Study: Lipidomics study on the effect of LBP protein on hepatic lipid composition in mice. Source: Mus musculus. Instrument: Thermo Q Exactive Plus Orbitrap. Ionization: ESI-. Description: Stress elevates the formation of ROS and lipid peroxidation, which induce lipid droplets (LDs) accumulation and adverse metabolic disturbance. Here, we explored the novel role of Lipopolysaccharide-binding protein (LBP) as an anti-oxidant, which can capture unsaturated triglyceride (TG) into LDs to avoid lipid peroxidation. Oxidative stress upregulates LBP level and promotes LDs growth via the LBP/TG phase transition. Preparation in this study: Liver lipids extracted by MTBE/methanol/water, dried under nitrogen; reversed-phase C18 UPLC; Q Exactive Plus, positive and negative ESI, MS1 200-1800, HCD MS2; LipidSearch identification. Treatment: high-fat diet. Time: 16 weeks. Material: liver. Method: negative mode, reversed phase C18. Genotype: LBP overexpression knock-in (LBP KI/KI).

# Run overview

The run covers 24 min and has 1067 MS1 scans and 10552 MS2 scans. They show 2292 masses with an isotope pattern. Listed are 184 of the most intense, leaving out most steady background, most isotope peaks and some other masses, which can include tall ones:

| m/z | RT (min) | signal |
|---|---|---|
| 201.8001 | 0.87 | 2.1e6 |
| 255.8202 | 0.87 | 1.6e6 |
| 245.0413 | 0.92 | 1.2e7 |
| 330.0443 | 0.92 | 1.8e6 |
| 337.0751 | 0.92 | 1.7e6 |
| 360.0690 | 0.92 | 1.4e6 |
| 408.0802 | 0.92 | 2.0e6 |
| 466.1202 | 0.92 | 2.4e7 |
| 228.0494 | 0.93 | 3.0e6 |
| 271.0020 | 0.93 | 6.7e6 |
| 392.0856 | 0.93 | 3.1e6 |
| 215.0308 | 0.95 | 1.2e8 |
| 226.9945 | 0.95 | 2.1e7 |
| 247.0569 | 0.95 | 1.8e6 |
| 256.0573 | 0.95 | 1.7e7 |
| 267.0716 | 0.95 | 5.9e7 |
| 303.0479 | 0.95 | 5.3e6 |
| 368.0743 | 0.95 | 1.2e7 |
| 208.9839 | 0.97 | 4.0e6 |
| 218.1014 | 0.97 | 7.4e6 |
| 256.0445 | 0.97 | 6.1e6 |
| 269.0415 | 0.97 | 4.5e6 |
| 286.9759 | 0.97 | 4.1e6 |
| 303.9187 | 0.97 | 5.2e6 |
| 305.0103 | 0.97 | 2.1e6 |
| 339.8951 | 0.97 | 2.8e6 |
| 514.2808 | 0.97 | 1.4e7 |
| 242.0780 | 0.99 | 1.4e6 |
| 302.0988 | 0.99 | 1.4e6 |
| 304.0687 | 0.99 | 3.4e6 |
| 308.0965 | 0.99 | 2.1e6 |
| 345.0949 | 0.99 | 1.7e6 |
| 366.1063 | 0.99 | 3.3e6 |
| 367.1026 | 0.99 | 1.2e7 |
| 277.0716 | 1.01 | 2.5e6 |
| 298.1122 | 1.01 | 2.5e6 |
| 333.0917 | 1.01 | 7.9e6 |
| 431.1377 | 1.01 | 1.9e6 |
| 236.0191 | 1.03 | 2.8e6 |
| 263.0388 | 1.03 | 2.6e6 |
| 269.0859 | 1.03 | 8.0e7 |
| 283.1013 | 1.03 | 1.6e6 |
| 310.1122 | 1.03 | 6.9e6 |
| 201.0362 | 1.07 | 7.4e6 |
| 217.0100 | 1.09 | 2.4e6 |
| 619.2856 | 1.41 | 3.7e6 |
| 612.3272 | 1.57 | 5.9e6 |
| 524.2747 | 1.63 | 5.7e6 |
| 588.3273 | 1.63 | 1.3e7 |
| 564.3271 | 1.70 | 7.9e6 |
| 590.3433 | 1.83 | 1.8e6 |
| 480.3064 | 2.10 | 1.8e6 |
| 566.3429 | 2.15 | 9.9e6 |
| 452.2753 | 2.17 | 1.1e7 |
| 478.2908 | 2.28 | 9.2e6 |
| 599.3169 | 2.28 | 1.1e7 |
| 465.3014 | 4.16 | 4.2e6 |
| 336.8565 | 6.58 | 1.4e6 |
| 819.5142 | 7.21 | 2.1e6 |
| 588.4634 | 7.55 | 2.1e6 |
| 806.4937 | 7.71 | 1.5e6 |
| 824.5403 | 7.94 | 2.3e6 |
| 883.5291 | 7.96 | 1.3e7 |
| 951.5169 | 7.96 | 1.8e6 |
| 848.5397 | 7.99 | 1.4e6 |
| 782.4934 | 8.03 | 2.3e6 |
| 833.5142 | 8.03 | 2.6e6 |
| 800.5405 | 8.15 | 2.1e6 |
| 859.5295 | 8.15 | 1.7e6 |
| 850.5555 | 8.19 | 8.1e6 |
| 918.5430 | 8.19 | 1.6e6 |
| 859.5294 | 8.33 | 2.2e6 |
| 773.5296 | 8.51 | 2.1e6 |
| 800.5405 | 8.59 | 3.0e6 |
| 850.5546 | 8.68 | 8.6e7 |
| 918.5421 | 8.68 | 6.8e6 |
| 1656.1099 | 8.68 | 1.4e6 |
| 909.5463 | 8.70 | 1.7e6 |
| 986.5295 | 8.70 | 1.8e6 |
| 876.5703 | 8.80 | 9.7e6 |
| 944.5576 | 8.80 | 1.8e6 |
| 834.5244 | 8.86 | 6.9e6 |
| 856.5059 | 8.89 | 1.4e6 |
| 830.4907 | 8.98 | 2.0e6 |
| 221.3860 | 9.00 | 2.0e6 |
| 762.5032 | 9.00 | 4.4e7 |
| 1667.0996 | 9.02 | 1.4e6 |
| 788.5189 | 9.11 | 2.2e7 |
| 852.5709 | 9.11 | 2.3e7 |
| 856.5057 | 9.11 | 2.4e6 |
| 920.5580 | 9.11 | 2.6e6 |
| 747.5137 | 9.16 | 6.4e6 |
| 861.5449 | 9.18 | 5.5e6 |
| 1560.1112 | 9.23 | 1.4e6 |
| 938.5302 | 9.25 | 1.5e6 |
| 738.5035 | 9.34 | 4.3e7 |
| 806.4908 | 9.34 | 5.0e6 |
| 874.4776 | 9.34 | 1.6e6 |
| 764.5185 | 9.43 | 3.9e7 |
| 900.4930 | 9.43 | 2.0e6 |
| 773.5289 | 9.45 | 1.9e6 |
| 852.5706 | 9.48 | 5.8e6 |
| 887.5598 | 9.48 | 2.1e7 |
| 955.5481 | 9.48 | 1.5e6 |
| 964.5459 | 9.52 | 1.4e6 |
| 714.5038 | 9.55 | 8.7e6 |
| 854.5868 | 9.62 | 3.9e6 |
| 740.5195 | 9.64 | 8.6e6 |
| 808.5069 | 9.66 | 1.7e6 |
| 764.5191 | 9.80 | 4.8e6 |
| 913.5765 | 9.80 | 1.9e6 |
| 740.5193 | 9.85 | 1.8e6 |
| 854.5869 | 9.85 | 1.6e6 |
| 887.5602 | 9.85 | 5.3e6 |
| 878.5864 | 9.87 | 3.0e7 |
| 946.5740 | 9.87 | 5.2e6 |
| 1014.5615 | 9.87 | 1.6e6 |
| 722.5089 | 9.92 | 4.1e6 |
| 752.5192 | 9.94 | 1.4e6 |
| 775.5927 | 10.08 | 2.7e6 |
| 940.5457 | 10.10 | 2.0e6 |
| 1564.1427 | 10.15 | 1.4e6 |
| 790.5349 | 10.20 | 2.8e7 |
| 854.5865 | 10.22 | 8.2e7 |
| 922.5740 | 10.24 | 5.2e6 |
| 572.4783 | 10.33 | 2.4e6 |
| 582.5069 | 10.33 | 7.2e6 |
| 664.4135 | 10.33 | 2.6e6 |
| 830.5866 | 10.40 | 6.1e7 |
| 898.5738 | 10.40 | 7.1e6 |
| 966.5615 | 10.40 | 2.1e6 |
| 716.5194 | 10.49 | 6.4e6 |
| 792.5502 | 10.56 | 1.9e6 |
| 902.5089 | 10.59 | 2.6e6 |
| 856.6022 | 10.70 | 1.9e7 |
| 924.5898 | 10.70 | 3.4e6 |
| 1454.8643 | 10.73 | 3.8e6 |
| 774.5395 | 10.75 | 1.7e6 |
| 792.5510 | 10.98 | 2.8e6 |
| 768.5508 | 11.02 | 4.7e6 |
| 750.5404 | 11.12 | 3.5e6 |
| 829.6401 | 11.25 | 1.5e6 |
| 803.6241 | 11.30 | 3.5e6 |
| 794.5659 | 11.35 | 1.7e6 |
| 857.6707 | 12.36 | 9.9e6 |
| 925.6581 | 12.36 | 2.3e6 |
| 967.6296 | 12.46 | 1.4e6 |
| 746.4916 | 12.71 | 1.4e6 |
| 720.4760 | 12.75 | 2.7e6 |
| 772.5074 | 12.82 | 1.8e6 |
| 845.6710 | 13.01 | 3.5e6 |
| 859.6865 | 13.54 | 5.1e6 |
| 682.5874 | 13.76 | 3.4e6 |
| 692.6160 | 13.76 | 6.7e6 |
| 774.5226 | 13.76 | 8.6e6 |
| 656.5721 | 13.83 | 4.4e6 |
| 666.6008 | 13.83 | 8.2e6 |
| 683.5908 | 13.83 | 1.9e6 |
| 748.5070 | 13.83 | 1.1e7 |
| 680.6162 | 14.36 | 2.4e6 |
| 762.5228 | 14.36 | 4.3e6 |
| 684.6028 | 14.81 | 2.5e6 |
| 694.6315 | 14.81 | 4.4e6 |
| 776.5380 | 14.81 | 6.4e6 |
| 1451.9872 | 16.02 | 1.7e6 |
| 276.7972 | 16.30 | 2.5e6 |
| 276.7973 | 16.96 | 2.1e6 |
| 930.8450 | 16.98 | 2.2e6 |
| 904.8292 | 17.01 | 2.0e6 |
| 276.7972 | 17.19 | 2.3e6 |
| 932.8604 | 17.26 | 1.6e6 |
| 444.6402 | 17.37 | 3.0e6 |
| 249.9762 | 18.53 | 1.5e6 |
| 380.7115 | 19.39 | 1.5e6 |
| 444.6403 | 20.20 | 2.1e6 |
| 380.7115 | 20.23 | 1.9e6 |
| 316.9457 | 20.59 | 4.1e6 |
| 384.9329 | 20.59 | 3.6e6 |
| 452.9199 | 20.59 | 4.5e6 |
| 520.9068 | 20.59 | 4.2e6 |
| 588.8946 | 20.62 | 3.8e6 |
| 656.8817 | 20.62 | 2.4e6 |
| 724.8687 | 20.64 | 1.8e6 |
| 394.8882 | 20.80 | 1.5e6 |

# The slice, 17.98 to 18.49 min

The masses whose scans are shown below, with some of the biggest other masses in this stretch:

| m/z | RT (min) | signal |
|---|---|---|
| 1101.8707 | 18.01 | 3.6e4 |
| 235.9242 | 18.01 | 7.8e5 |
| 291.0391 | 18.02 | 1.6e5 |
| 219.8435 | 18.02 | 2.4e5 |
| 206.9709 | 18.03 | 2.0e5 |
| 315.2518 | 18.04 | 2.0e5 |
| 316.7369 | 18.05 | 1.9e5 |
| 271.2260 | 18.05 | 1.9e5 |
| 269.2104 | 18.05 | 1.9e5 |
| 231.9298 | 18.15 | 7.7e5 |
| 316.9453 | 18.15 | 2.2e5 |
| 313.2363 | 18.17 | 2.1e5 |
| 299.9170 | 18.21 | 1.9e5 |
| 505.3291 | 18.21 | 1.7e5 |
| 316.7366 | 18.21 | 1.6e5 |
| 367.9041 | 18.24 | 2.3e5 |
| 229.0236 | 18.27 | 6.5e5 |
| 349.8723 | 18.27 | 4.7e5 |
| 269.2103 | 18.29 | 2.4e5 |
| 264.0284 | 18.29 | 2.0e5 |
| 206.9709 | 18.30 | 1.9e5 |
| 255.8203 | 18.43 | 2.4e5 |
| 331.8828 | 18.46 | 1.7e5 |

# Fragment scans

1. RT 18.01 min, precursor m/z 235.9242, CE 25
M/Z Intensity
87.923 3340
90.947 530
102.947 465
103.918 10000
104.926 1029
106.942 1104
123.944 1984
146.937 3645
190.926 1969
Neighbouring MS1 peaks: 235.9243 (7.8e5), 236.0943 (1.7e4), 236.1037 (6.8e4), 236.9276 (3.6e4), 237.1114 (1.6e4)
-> Reads as inorganic or metal-containing ion. (p = 0.80)

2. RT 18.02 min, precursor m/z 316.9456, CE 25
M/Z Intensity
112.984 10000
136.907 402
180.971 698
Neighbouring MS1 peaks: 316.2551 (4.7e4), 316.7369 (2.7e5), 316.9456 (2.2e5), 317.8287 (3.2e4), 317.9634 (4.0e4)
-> Reads as inorganic or metal-containing ion. (p = 0.80) The spectrum may be mixed.

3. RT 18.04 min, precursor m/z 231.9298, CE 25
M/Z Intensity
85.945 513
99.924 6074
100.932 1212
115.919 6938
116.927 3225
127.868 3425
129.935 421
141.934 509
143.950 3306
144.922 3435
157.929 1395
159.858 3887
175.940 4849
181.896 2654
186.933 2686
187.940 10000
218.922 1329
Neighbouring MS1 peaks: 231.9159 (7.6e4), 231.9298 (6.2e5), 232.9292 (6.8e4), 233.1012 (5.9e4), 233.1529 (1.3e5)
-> Reads as inorganic or metal-containing ion. (p = 0.80)

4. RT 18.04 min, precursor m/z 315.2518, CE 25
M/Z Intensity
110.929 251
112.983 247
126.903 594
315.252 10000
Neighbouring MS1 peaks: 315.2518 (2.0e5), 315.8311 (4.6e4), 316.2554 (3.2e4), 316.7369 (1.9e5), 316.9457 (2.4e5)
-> Best ion formula, uncertain: C18H35O4-. A better scan would help confirm this.

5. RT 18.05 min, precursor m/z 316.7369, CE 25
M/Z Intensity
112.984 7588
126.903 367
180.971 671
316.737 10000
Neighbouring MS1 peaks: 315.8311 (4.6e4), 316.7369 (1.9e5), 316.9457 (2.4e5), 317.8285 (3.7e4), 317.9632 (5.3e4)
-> Reads as inorganic or metal-containing ion. A better scan would help confirm this. (p = 0.78) The spectrum may be mixed.

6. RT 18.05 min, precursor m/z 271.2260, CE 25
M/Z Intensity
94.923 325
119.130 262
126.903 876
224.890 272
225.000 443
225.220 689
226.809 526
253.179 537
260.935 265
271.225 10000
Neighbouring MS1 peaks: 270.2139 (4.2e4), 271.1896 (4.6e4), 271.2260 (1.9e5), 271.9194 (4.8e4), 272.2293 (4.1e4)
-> Best ion formula, uncertain: C16H31O3-. A better scan would help confirm this.

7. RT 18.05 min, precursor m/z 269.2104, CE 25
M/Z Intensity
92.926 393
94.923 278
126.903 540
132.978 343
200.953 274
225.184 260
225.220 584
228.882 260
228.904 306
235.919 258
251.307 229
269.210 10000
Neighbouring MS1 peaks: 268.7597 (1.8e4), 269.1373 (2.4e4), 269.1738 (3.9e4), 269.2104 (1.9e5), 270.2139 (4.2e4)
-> The ion is C16H29O3-. A better scan would help confirm this.

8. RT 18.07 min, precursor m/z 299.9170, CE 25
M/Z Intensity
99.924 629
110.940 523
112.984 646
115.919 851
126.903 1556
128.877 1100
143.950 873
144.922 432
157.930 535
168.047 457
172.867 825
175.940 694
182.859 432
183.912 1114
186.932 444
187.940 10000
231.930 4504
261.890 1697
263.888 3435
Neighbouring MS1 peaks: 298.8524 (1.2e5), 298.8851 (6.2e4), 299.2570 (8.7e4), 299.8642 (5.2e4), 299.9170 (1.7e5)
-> Reads as inorganic or metal-containing ion. (p = 0.80)

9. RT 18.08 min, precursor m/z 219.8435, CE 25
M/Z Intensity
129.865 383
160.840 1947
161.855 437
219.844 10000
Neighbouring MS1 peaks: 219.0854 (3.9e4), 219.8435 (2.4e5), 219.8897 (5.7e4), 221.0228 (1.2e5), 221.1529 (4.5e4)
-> Reads as inorganic or metal-containing ion. A better scan would help confirm this. (p = 0.78)

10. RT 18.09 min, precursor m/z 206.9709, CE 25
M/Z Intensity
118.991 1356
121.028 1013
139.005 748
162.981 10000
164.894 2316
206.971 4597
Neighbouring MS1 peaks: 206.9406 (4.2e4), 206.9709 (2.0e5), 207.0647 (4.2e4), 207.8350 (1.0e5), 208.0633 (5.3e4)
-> Reads as inorganic or metal-containing ion. A better scan would help confirm this. (p = 0.78)

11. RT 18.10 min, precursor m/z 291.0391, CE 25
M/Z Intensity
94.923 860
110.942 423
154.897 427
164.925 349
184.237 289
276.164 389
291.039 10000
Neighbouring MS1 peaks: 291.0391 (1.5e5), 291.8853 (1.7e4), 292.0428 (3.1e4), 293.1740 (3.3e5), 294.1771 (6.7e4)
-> Reads as inorganic or metal-containing ion. (p = 0.80)

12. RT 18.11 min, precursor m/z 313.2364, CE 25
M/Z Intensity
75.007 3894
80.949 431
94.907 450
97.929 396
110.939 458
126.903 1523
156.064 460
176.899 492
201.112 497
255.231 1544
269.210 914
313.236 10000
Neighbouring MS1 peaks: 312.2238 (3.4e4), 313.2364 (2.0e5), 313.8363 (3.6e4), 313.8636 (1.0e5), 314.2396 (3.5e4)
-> Best ion formula, uncertain: C18H33O4-.

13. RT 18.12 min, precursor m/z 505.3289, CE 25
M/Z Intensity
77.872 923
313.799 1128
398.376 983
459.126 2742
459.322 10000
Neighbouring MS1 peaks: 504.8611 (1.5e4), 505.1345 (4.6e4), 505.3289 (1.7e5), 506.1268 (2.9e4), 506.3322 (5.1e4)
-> Best ion formula, uncertain: C33H45O4-. (p = 0.64).
Fragment ions: 459.322 = C32H43O2- (CH2O2 lost)

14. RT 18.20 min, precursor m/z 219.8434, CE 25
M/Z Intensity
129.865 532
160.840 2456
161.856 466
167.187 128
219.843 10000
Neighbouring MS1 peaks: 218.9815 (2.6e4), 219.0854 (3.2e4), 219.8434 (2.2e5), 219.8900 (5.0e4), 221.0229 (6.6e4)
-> Reads as inorganic or metal-containing ion. A better scan would help confirm this. (p = 0.78)

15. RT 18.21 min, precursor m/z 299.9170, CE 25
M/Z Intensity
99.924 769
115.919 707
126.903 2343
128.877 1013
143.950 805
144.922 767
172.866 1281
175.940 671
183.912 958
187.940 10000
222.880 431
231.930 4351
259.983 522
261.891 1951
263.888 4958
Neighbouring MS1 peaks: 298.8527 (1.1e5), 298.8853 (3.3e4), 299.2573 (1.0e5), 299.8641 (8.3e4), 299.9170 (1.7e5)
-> Reads as inorganic or metal-containing ion. (p = 0.80)

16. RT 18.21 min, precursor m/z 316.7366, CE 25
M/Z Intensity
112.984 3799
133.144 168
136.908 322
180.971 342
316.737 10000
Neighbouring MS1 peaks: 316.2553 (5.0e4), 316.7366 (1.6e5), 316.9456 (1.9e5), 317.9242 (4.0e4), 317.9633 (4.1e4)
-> Reads as inorganic or metal-containing ion. (p = 0.80) The spectrum may be mixed.

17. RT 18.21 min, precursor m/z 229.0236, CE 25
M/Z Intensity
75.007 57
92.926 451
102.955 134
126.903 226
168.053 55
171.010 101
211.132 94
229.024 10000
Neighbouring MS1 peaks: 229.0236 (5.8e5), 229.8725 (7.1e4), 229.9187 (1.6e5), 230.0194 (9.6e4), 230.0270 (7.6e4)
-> Reads as inorganic or metal-containing ion. (p = 0.80)

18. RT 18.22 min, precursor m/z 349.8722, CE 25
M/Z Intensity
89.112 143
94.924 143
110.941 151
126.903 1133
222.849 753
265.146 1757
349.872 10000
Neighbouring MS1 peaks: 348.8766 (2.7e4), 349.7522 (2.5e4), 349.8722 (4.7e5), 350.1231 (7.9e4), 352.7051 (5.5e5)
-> Reads as inorganic or metal-containing ion. (p = 0.80)

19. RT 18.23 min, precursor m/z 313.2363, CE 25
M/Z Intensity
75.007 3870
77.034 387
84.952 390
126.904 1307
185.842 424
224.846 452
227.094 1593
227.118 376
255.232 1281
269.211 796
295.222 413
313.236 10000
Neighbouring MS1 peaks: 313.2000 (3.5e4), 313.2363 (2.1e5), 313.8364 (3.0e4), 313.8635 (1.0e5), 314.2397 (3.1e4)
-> Best ion formula, uncertain: C18H33O4-. A better scan would help confirm this.

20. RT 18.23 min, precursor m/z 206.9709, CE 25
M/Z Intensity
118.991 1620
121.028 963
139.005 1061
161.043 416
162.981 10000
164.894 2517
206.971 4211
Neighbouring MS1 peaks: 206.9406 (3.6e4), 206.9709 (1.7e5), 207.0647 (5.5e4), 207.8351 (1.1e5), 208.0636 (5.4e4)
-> Reads as inorganic or metal-containing ion. A better scan would help confirm this. (p = 0.78)

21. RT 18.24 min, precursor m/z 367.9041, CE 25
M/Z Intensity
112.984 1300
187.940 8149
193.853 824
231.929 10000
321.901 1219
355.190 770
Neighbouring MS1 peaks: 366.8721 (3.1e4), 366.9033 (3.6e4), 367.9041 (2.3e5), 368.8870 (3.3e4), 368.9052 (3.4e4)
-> Reads as inorganic or metal-containing ion. (p = 0.80)

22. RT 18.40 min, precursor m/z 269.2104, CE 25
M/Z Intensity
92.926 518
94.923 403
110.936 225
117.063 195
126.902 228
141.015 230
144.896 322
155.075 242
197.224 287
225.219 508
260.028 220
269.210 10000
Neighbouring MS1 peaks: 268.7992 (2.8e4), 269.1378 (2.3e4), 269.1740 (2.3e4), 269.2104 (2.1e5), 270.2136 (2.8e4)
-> Best ion formula, uncertain: C16H29O3-. A better scan would help confirm this.

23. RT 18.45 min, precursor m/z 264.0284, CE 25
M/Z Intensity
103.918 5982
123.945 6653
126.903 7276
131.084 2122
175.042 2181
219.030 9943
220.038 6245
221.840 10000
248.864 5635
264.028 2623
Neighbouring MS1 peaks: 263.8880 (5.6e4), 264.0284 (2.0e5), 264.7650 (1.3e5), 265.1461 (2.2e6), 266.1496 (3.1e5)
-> Reads as inorganic or metal-containing ion. (p = 0.80)

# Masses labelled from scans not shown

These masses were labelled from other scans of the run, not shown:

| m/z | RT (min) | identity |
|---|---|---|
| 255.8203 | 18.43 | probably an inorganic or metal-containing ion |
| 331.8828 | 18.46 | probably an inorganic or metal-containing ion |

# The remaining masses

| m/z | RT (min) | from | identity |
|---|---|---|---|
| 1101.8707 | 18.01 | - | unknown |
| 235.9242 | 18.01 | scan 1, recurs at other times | probably an inorganic or metal-containing ion (perhaps background, or a peak's tail) |
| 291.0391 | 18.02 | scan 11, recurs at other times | probably an inorganic or metal-containing ion (perhaps background, or a peak's tail) |
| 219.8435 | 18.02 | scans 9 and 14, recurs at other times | probably an inorganic or metal-containing ion (perhaps background, or a peak's tail) |
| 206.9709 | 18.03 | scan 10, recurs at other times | probably an inorganic or metal-containing ion (perhaps background, or a peak's tail) |
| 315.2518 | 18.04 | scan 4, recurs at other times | tentatively C18H35O4- (perhaps background, or a peak's tail) |
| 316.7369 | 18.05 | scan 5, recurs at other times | probably an inorganic or metal-containing ion (perhaps background, or a peak's tail) |
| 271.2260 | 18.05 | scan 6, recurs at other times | tentatively C16H31O3- (perhaps background, or a peak's tail) |
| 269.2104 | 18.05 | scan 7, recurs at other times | probably C16H29O3- (perhaps background, or a peak's tail) |
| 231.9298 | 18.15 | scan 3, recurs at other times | probably an inorganic or metal-containing ion (perhaps background, or a peak's tail) |
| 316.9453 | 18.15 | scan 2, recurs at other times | probably an inorganic or metal-containing ion (perhaps background, or a peak's tail) |
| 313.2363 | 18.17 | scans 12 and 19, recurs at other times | tentatively C18H33O4- (perhaps background, or a peak's tail) |
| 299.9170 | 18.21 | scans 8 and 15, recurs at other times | probably an inorganic or metal-containing ion (perhaps background, or a peak's tail) |
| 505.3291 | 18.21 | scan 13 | tentatively C33H45O4- |
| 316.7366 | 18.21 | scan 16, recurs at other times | probably an inorganic or metal-containing ion (perhaps background, or a peak's tail) |
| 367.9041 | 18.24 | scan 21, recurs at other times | probably an inorganic or metal-containing ion (perhaps background, or a peak's tail) |
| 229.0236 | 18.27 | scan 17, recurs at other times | probably an inorganic or metal-containing ion (perhaps background, or a peak's tail) |
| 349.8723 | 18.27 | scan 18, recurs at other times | probably an inorganic or metal-containing ion (perhaps background, or a peak's tail) |
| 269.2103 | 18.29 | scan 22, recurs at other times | tentatively C16H29O3- (perhaps background, or a peak's tail) |
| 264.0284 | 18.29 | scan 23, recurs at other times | probably an inorganic or metal-containing ion (perhaps background, or a peak's tail) |
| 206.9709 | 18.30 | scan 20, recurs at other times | probably an inorganic or metal-containing ion (perhaps background, or a peak's tail) |